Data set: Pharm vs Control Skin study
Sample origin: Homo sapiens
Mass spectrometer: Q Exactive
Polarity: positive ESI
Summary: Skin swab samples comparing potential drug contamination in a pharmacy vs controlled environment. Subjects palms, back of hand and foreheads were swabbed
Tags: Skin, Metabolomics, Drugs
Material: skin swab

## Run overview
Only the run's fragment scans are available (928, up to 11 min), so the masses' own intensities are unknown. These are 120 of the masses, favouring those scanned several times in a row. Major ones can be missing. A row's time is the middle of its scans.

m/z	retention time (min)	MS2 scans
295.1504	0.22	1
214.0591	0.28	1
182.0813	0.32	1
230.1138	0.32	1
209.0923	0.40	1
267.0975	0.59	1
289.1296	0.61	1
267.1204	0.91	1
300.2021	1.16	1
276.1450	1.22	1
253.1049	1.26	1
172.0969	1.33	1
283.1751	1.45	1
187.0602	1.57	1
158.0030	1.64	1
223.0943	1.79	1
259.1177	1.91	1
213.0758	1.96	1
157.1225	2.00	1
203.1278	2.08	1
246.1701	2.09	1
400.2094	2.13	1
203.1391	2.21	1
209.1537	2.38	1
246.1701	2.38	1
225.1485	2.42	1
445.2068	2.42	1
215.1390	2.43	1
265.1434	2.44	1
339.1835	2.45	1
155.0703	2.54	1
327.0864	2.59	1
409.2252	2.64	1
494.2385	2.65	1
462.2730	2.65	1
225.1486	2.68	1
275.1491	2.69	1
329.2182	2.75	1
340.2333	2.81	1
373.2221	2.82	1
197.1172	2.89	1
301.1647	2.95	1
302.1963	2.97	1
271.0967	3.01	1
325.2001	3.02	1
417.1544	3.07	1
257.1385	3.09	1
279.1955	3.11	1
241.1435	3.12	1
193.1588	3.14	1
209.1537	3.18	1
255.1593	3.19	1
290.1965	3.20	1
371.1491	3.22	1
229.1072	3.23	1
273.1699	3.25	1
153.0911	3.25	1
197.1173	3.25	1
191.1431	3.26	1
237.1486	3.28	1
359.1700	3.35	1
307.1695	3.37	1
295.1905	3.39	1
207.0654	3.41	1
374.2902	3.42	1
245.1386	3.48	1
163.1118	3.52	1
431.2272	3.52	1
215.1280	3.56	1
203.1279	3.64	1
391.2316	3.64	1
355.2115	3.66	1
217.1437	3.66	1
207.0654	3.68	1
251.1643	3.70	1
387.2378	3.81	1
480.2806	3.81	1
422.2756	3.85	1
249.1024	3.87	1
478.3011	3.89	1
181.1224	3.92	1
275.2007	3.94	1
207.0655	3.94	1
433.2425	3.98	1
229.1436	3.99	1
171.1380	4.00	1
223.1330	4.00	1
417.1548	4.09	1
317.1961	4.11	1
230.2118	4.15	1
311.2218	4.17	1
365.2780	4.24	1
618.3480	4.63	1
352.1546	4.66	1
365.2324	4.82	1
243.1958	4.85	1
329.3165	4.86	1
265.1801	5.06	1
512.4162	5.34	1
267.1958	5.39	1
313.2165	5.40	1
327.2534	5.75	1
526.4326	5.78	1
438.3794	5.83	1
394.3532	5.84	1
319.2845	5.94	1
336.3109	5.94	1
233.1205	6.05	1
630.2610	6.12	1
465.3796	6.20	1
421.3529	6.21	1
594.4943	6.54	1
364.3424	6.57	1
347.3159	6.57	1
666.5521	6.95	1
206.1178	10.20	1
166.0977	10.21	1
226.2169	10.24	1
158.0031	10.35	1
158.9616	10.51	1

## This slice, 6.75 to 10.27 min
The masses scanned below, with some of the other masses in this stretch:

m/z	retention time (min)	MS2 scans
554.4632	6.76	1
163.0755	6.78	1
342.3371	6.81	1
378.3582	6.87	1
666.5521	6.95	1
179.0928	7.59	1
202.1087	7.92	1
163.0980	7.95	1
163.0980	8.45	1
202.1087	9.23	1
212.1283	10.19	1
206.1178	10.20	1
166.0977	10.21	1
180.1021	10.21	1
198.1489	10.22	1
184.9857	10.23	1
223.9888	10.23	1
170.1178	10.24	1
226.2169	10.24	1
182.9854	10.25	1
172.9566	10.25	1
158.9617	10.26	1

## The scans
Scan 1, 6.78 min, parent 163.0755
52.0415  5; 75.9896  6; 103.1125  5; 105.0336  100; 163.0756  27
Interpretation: Ion formula C10H11O2+; adduct and structure open. Possibly formed in the source. Confidence 1.00.
Peak formulas, by exact mass: m/z 163.0756 C10H11O2+ precursor | m/z 105.0336 C7H5O+

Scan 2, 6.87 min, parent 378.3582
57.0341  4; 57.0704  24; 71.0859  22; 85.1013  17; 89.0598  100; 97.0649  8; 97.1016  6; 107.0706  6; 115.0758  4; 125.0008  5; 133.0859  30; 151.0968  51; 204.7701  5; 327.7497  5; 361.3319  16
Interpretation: C21H48NO4+; most likely C21H44O4 as [M+NH4]+. No structure assigned. Confidence 0.96.
Chance of each structure for C21H44O4 [M+NH4]+: 2-[2-(2-pentadecoxyethoxy)ethoxy]ethanol, CCCCCCCCCCCCCCCOCCOCCOCCO (0.57) | something else (0.43)
Peak formulas, by exact mass: m/z 361.3319 C21H45O4+ | m/z 151.0968 C6H15O4+ | m/z 115.0758 C6H11O2+ | m/z 107.0706 C4H11O3+ | m/z 97.1016 C7H13+ | m/z 97.0649 C6H9O+ | m/z 85.1013 C6H13+ | m/z 71.0859 C5H11+ | m/z 57.0704 C4H9+ | m/z 57.0341 C3H5O+

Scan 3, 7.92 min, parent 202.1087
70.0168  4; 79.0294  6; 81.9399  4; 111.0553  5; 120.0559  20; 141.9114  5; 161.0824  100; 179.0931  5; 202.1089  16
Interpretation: Ion formula C10H12N5+; adduct and structure open. Confidence 1.00.
Peak formulas, by exact mass: m/z 202.1089 C10H12N5+ precursor | m/z 161.0824 C8H9N4+ | m/z 120.0559 C6H6N3+ | m/z 79.0294 C4H3N2+

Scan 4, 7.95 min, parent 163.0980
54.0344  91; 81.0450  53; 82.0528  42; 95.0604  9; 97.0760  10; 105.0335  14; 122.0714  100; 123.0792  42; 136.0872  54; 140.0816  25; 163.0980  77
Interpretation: Ion formula C8H11N4+; adduct and structure open. Confidence 1.00.
Peak formulas, by exact mass: m/z 163.0980 C8H11N4+ precursor | m/z 136.0872 C7H10N3+ | m/z 123.0792 C6H9N3+• | m/z 122.0714 C6H8N3+ | m/z 97.0760 C5H9N2+ | m/z 95.0604 C5H7N2+ | m/z 81.0450 C4H5N2+ | m/z 54.0344 C3H4N+

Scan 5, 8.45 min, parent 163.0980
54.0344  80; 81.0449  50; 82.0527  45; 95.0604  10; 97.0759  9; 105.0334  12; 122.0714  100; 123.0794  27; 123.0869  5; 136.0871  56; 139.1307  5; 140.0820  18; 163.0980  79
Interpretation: Ion formula C8H11N4+; adduct and structure open. Confidence 1.00.
Peak formulas, by exact mass: m/z 163.0980 C8H11N4+ precursor | m/z 136.0871 C7H10N3+ | m/z 123.0794 C6H9N3+• | m/z 122.0714 C6H8N3+ | m/z 97.0759 C5H9N2+ | m/z 95.0604 C5H7N2+ | m/z 81.0449 C4H5N2+ | m/z 54.0344 C3H4N+

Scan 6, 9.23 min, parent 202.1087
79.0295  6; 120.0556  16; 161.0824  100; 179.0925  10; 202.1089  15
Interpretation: Ion formula C10H12N5+; adduct and structure open. Confidence 1.00.
Peak formulas, by exact mass: m/z 202.1089 C10H12N5+ precursor | m/z 161.0824 C8H9N4+ | m/z 120.0556 C6H6N3+ | m/z 79.0295 C4H3N2+

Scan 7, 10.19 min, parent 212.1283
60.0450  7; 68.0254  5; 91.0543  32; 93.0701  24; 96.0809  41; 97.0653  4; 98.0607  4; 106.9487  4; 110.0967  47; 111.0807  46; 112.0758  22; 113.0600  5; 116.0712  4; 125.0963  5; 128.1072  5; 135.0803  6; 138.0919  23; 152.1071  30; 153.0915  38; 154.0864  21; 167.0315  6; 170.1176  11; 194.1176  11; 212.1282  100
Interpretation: Ion formula C11H18NO3+; adduct and structure open. Confidence 0.99.
Peak formulas, by exact mass: m/z 212.1282 C11H18NO3+ precursor | m/z 194.1176 C11H16NO2+ | m/z 170.1176 C9H16NO2+ | m/z 154.0864 C8H12NO2+ | m/z 153.0915 C9H13O2+ | m/z 152.1071 C9H14NO+ | m/z 138.0919 C8H12NO+ | m/z 135.0803 C9H11O+ | m/z 128.1072 C7H14NO+ | m/z 125.0963 C8H13O+ | m/z 116.0712 C5H10NO2+ | m/z 113.0600 C6H9O2+ | m/z 112.0758 C6H10NO+ | m/z 111.0807 C7H11O+ | m/z 110.0967 C7H12N+ | m/z 98.0607 C5H8NO+ | m/z 97.0653 C6H9O+ | m/z 96.0809 C6H10N+ | m/z 93.0701 C7H9+ | m/z 91.0543 C7H7+ | m/z 60.0450 C2H6NO+

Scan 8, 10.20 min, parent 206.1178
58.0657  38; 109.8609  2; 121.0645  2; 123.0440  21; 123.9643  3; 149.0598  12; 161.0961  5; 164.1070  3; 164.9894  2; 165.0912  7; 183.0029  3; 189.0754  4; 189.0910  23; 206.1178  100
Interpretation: Ion formula C12H16NO2+; adduct and structure open. Confidence 0.98.
Peak formulas, by exact mass: m/z 206.1178 C12H16NO2+ precursor | m/z 189.0910 C12H13O2+ | m/z 165.0912 C10H13O2+ | m/z 164.1070 C10H14NO+ | m/z 161.0961 C11H13O+ | m/z 149.0598 C9H9O2+ | m/z 123.0440 C7H7O2+ | m/z 121.0645 C8H9O+ | m/z 58.0657 C3H8N+

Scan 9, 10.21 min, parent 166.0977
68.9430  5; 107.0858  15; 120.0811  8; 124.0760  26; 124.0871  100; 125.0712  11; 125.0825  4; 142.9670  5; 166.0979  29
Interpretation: Ion formula C8H12N3O+; adduct and structure open. Confidence 0.99.
Peak formulas, by exact mass: m/z 166.0979 C8H12N3O+ precursor | m/z 125.0712 C6H9N2O+ | m/z 124.0871 C6H10N3+ | m/z 124.0760 C7H10NO+

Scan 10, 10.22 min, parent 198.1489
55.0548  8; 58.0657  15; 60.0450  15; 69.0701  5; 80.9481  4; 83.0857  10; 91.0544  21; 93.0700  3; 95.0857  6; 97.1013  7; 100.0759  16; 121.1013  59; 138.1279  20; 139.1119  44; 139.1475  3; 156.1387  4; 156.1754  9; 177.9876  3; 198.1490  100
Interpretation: Ion formula C11H20NO2+; adduct and structure open. Confidence 1.00.
Peak formulas, by exact mass: m/z 198.1490 C11H20NO2+ precursor | m/z 156.1387 C9H18NO+ | m/z 139.1475 C10H19+ | m/z 139.1119 C9H15O+ | m/z 138.1279 C9H16N+ | m/z 121.1013 C9H13+ | m/z 100.0759 C5H10NO+ | m/z 97.1013 C7H13+ | m/z 95.0857 C7H11+ | m/z 93.0700 C7H9+ | m/z 91.0544 C7H7+ | m/z 83.0857 C6H11+ | m/z 69.0701 C5H9+ | m/z 60.0450 C2H6NO+ | m/z 58.0657 C3H8N+ | m/z 55.0548 C4H7+

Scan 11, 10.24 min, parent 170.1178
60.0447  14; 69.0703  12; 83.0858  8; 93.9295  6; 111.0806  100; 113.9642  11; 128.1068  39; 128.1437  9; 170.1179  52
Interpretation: Ion formula C9H16NO2+; adduct and structure open. Confidence 1.00.
Peak formulas, by exact mass: m/z 170.1179 C9H16NO2+ precursor | m/z 128.1068 C7H14NO+ | m/z 111.0806 C7H11O+ | m/z 83.0858 C6H11+ | m/z 69.0703 C5H9+ | m/z 60.0447 C2H6NO+

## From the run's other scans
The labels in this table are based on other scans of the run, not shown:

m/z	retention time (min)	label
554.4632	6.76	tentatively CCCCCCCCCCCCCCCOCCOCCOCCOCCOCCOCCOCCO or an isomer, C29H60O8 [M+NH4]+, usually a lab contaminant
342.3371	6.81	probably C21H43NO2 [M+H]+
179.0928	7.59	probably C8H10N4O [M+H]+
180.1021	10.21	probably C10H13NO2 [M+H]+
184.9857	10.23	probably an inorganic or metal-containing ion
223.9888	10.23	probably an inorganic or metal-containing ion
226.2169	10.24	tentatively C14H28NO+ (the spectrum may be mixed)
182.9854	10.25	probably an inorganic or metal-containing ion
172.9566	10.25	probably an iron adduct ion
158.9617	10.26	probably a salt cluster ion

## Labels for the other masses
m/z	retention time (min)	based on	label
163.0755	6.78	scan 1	C10H11O2+
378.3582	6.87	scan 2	probably C21H44O4 [M+NH4]+
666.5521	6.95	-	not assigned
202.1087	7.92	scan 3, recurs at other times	C10H12N5+ (perhaps background, or a peak's tail)
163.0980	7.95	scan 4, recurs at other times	C8H11N4+ (perhaps background, or a peak's tail)
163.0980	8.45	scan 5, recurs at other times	C8H11N4+ (perhaps background, or a peak's tail)
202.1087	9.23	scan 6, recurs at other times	C10H12N5+ (perhaps background, or a peak's tail)
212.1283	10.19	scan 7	C11H18NO3+
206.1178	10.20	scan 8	C12H16NO2+
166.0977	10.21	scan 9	C8H12N3O+
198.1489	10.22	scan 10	C11H20NO2+
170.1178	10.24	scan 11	C9H16NO2+